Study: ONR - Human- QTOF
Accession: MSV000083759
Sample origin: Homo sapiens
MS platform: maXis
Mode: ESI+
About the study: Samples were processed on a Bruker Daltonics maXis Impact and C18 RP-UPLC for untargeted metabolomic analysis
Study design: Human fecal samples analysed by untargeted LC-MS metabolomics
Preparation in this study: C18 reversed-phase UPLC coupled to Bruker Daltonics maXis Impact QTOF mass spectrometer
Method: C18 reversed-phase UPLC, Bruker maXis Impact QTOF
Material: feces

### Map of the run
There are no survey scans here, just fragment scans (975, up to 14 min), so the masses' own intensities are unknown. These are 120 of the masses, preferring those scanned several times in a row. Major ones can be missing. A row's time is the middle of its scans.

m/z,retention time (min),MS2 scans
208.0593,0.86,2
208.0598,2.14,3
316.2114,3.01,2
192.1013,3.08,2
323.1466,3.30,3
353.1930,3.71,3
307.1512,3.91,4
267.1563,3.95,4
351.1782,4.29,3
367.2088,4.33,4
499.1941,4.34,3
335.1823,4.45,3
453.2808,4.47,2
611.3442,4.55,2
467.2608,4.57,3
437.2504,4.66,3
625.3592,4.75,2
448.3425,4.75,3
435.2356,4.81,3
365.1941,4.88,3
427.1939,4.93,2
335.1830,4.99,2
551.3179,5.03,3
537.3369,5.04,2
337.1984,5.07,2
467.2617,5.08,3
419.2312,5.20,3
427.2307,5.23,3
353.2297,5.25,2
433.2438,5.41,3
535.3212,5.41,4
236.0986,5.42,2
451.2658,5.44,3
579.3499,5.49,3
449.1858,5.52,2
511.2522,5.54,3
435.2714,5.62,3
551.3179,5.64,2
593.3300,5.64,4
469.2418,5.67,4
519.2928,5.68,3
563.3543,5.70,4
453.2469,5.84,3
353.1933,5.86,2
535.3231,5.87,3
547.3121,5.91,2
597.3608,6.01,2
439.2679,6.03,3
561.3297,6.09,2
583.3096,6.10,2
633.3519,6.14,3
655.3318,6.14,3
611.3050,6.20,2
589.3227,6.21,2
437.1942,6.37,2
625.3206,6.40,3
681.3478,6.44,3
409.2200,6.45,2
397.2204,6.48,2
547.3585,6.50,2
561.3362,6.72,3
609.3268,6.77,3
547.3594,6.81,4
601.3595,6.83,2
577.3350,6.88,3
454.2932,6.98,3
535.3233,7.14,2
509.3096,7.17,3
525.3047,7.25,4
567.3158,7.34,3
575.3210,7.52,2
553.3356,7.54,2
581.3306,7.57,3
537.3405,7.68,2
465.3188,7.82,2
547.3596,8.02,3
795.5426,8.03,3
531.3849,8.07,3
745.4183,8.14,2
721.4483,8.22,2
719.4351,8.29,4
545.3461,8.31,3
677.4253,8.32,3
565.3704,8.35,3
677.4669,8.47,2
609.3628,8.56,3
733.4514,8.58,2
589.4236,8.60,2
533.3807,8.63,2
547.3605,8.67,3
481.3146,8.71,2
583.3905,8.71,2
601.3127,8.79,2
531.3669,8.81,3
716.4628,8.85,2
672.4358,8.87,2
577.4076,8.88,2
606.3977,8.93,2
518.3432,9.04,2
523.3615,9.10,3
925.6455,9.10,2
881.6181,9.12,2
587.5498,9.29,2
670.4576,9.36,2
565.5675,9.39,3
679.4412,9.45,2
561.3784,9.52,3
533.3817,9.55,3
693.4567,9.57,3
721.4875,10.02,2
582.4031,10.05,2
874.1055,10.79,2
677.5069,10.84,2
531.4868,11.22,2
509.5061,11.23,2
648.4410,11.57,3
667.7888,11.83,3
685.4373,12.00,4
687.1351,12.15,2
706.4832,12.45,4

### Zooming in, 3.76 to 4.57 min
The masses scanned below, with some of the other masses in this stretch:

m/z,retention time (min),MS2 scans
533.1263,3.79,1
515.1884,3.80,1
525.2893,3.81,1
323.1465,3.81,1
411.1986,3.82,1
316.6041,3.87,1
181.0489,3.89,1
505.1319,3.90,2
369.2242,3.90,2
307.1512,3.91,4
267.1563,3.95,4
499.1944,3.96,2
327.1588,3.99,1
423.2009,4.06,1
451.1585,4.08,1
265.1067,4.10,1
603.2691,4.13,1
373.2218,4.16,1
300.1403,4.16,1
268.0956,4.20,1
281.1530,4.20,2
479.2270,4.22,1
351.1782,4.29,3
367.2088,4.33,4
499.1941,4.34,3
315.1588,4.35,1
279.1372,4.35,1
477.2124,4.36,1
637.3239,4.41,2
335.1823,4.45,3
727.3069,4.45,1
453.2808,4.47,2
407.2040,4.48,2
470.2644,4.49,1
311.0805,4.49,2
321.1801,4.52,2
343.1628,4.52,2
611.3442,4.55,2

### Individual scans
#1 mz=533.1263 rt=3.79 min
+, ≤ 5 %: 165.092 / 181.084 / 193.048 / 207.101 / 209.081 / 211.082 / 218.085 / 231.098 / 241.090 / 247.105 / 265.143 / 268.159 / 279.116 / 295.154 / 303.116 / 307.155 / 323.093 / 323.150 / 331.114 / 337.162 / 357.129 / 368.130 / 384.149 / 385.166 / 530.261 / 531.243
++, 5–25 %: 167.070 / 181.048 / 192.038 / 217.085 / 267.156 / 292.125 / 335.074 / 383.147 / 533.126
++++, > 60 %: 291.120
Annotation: Ion formula probably C23H26NaO13+.
Assigned peaks:
167.070: C9H11O3+
217.085: C13H13O3+
231.098: C12H16NaO3+
265.143: C15H21O4+
291.120: C14H20NaO5+
307.155: C17H23O5+
335.074: C14H16NaO8+
533.126: C23H26NaO13+ (precursor)

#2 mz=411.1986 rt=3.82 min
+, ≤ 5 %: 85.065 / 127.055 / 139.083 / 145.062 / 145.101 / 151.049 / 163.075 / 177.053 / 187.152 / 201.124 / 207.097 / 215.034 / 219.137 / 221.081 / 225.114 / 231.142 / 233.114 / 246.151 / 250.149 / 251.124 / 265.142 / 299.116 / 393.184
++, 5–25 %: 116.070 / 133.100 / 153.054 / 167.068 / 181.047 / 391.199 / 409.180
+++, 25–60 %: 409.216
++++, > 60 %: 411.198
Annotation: Losses from the precursor: C6H10O4 to 265.142. Small ions: 153.054 C8H9O3+, 145.101 C11H13+, 85.065 C5H9O+. No confident formula. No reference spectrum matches.

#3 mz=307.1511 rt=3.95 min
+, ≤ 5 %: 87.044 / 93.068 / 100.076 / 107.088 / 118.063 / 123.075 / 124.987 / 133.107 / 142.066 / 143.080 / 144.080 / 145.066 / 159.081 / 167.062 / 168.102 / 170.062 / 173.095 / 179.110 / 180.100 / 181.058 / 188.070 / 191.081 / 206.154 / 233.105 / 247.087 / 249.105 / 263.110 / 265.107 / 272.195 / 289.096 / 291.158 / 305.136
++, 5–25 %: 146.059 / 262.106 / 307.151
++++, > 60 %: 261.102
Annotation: Ion formula probably C15H24NaO5+. This scan alone may not settle the call. Much of the strong signal is not assigned to this ion.

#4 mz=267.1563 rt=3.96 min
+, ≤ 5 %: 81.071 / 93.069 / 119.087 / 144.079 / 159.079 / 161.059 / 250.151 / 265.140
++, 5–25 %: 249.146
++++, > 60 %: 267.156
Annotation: [M+Na]+ of C13H24O4; a weak lead is Brassylic acid, O=C(O)CCCCCCCCCCCC(=O)O or something close to it.
Possible structures for C13H24O4 [M+Na]+ (probability):
Brassylic acid, O=C(O)CCCCCCCCCCCC(=O)O: 0.39
7-Megastigmene-3,5,6,9-tetraol, CC(O)C=CC1(O)C(C)(C)CC(O)CC1(C)O: 0.03
none of these: 0.58
Assigned peaks:
93.069: C7H9+
249.146: C13H22NaO3+ loss of H2O
267.156: C13H24NaO4+ (precursor)

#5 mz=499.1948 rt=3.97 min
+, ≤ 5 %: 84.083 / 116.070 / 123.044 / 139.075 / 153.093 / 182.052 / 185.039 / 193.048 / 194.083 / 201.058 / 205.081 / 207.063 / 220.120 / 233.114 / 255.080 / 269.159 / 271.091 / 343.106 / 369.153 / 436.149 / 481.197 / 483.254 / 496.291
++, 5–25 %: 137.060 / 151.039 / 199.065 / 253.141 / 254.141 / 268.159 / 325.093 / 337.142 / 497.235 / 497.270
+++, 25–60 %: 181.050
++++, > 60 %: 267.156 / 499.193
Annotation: Small ions: 137.060 C8H9O2+, 123.044 C7H7O2+. No confident formula. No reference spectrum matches.

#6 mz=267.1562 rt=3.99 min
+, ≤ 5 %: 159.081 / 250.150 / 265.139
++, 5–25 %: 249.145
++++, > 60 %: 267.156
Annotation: [M+Na]+ of C13H24O4; a weak lead is Brassylic acid, O=C(O)CCCCCCCCCCCC(=O)O or something close to it.
Possible structures for C13H24O4 [M+Na]+ (probability):
Brassylic acid, O=C(O)CCCCCCCCCCCC(=O)O: 0.41
7-Megastigmene-3,5,6,9-tetraol, CC(O)C=CC1(O)C(C)(C)CC(O)CC1(C)O: 0.03
none of these: 0.56
Assigned peaks:
249.145: C13H22NaO3+ loss of H2O
267.156: C13H24NaO4+ (precursor)

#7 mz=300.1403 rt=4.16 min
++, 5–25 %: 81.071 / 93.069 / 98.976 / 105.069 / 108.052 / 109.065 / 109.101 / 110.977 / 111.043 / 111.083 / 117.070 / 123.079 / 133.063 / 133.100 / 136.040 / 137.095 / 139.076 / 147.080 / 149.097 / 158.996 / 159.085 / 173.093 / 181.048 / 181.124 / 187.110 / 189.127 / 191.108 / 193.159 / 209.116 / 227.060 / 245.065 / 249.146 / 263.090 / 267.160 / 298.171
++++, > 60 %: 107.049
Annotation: Small ions: 117.070 C9H9+, 109.101 C8H13+, 109.065 C7H9O+, 107.049 C7H7O+, 105.069 C8H9+, 93.069 C7H9+. No confident formula. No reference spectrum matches.

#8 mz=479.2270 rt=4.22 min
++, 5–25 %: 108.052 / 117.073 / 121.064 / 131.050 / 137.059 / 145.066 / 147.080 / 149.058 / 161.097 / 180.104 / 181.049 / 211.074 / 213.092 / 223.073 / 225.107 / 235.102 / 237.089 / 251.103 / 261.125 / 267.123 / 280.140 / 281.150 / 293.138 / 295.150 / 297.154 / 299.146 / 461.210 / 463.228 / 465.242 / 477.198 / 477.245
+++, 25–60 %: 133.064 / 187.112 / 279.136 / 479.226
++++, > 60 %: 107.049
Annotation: Likely formula C25H34O9 ([M+H]+, ion C25H35O9+).
Possible structures for C25H34O9 [M+H]+ (probability):
OCC1OC(OC(CCc2ccc(O)cc2)CC(O)CCc2ccc(O)cc2)C(O)C(O)C1O: 0.09
OCC1OC(OC(CCCCc2ccc(O)c(O)c2)CCc2ccc(O)cc2)C(O)C(O)C1O: 0.04
none of these: 0.87
Assigned peaks:
107.049: C7H7O+
121.064: C8H9O+
131.050: C9H7O+
133.064: C9H9O+
137.059: C8H9O2+
147.080: C10H11O+
161.097: C11H13O+
181.049: C9H9O4+
187.112: C13H15O+
211.074: C14H11O2+
213.092: C14H13O2+
267.123: C14H19O5+
293.138: C16H21O5+
297.154: C12H25O8+
479.226: C25H35O9+ (precursor)

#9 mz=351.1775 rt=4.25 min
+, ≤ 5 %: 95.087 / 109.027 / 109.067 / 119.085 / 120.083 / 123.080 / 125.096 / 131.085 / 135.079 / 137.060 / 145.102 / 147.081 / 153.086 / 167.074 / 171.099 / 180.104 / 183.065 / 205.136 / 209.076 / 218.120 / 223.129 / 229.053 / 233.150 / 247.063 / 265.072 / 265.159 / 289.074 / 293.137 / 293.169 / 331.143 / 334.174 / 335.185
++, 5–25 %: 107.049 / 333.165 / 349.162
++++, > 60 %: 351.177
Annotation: Small ions: 131.085 C10H11+, 125.096 C8H13O+, 119.085 C9H11+, 107.049 C7H7O+. No confident formula. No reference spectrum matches.

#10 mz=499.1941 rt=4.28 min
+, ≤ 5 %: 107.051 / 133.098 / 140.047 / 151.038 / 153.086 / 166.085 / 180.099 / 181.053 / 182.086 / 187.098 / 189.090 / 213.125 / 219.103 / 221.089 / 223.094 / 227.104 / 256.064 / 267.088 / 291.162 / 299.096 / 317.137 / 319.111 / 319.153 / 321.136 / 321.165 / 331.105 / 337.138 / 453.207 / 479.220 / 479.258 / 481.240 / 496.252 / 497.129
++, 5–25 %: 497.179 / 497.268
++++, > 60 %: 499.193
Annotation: Ion formula probably C25H32NaO9+. This ion alone may not settle the call.

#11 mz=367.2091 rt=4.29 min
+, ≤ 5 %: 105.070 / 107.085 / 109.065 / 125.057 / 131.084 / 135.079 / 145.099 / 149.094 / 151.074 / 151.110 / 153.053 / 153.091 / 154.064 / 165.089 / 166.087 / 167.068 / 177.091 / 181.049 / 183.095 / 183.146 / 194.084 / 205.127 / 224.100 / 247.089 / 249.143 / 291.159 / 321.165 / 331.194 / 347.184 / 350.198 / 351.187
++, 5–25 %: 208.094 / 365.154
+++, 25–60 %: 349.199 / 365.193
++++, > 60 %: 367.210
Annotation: Likely formula C18H32O6 ([M+Na]+, ion C18H32NaO6+).
Assigned peaks:
105.070: C8H9+
107.085: C8H11+
109.065: C7H9O+
125.057: C5H10NaO2+
135.079: C7H12NaO+
149.094: C8H14NaO+
151.110: C8H16NaO+
153.091: C9H13O2+
165.089: C8H14NaO2+
167.068: C7H12NaO3+
177.091: C11H13O2+
181.049: C9H9O4+
349.199: C18H30NaO5+ loss of H2O
367.210: C18H32NaO6+ (precursor)

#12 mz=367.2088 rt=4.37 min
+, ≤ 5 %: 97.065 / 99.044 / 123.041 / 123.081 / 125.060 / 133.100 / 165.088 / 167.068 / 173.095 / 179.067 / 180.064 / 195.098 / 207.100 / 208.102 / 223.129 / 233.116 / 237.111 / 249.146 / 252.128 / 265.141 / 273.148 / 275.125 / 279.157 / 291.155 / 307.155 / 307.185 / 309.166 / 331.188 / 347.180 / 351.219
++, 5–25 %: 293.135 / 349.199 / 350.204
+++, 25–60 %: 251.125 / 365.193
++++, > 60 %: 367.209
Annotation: Ion formula probably C18H32NaO6+.
Assigned peaks:
125.060: C7H9O2+
165.088: C8H14NaO2+
167.068: C7H12NaO3+
179.067: C8H12NaO3+
195.098: C9H16NaO3+
249.146: C13H22NaO3+
251.125: C12H20NaO4+
265.141: C13H22NaO4+
291.155: C15H24NaO4+ loss of C3H8O2
293.135: C14H22NaO5+ loss of C4H10O
309.166: C15H26NaO5+ loss of C3H6O
349.199: C18H30NaO5+ loss of H2O
367.209: C18H32NaO6+ (precursor)

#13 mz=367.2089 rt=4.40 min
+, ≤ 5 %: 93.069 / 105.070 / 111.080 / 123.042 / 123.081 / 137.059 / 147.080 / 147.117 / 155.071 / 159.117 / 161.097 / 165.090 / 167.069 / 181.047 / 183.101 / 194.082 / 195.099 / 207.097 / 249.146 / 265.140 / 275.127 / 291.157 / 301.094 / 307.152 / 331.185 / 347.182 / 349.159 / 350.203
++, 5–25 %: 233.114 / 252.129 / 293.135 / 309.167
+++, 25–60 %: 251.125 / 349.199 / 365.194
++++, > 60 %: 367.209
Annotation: Ion formula probably C18H32NaO6+.
Assigned peaks:
233.114: C12H18NaO3+
251.125: C12H20NaO4+
265.140: C13H22NaO4+
293.135: C14H22NaO5+ loss of C4H10O
309.167: C15H26NaO5+ loss of C3H6O
349.199: C18H30NaO5+ loss of H2O
367.209: C18H32NaO6+ (precursor)

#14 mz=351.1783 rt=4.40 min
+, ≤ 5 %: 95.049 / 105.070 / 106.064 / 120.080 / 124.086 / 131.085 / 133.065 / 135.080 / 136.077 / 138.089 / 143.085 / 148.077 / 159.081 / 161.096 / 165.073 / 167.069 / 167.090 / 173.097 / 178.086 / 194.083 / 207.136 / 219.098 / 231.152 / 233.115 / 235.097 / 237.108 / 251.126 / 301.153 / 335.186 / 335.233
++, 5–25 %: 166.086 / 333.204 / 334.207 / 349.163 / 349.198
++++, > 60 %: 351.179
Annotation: Small ions: 143.085 C11H11+, 131.085 C10H11+, 124.086 C6H10N3+, 120.080 C8H10N+, 106.064 C7H8N+, 105.070 C8H9+, 95.049 C6H7O+. No confident formula. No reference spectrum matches.

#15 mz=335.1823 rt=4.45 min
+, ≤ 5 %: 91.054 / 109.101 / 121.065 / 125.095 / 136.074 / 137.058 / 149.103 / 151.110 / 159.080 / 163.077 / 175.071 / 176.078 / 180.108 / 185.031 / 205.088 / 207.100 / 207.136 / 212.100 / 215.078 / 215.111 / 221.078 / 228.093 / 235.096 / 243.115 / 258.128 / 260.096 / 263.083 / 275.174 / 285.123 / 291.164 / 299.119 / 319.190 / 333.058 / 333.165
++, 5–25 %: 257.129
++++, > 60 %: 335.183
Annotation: Ion formula probably C17H28NaO5+. This scan alone may not settle the call.

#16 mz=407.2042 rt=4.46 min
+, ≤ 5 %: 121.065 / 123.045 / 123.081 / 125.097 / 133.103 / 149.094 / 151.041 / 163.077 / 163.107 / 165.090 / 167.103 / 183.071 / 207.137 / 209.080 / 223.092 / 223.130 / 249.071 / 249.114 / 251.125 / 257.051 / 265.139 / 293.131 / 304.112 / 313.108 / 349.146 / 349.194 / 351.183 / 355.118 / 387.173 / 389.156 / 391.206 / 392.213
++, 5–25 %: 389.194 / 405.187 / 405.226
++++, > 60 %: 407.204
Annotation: Ion formula probably C20H32NaO7+.

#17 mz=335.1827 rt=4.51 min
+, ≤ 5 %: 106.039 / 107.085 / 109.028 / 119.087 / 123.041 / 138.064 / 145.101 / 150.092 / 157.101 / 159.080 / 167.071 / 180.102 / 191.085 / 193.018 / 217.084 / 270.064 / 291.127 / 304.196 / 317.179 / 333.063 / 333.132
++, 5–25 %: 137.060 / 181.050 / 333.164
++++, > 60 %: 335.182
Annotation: Ion formula probably C17H28NaO5+. This scan alone may not settle the call.

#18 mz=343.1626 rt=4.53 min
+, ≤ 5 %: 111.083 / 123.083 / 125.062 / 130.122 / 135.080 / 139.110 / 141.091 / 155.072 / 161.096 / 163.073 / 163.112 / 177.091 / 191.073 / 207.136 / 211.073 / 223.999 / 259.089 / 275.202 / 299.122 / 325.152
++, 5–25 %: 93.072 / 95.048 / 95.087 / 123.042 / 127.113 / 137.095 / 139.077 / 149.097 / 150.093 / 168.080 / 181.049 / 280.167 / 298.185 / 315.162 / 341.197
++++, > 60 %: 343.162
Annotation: Ion formula probably C17H24N2NaO4+.
Assigned peaks:
95.048: C6H7O+
123.042: C5H8NaO2+
130.122: C7H16NO+
135.080: C9H11O+
137.095: C9H13O+
139.110: C7H16NaO+
141.091: C8H13O2+
149.097: C10H13O+
155.072: C11H9N+•
161.096: C11H13O+
163.073: C8H12NaO2+
163.112: C11H15O+
168.080: C12H10N+
177.091: C11H13O2+
181.049: C9H9O4+
191.073: C14H9N+•
207.136: C11H20NaO2+
211.073: C12H12NaO2+
325.152: C17H22N2NaO3+ loss of H2O
343.162: C17H24N2NaO4+ (precursor)

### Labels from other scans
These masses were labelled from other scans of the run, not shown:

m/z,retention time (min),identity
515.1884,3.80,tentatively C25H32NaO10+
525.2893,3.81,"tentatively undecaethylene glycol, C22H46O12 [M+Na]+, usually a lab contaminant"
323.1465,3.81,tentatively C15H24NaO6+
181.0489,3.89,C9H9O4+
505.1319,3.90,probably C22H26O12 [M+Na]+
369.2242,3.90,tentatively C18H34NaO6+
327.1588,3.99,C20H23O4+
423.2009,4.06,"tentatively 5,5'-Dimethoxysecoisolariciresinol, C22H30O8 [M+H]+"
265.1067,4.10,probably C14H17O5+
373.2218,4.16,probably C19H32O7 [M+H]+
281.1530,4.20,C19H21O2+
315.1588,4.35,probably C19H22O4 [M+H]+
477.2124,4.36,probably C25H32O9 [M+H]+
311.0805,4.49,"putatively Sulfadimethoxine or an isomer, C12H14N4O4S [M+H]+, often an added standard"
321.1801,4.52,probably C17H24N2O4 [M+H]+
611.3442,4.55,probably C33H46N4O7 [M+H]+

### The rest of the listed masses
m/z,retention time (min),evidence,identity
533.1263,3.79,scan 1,tentatively C23H26NaO13+
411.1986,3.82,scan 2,unlabelled
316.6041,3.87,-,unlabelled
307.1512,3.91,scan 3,tentatively C15H24NaO5+ (the spectrum may be mixed)
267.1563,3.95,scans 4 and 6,"tentatively Brassylic acid or an isomer, C13H24O4 [M+Na]+, usually a lab contaminant"
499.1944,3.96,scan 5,unlabelled
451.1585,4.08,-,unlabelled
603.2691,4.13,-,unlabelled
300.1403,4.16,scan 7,unlabelled
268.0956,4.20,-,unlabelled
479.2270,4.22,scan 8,probably C25H34O9 [M+H]+
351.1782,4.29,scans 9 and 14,unlabelled
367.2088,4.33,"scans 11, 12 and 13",probably C18H32O6 [M+Na]+
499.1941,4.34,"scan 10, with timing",probably [M+Na]+ of the molecule that gives 477.2124 (C25H32O9)
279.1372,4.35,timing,probably [M+H-2H2O]+ of the molecule that gives 315.1588 (C19H22O4)
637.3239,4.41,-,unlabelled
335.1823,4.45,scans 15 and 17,tentatively C17H28NaO5+
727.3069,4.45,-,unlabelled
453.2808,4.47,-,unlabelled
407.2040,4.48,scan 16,tentatively C20H32NaO7+
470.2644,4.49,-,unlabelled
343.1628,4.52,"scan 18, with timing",probably [M+Na]+ of the molecule that gives 321.1801 (C17H24N2O4)

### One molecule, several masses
- At 4.35 min, 2 masses probably come from one molecule, C19H22O4: 315.1588 [M+H]+ and 279.1372 [M+H-2H2O]+.
- At 4.36 min, 2 masses probably come from one molecule, C25H32O9: 477.2124 [M+H]+ and 499.1941 [M+Na]+.
- At 4.52 min, 2 masses probably come from one molecule, C17H24N2O4: 321.1801 [M+H]+ and 343.1628 [M+Na]+.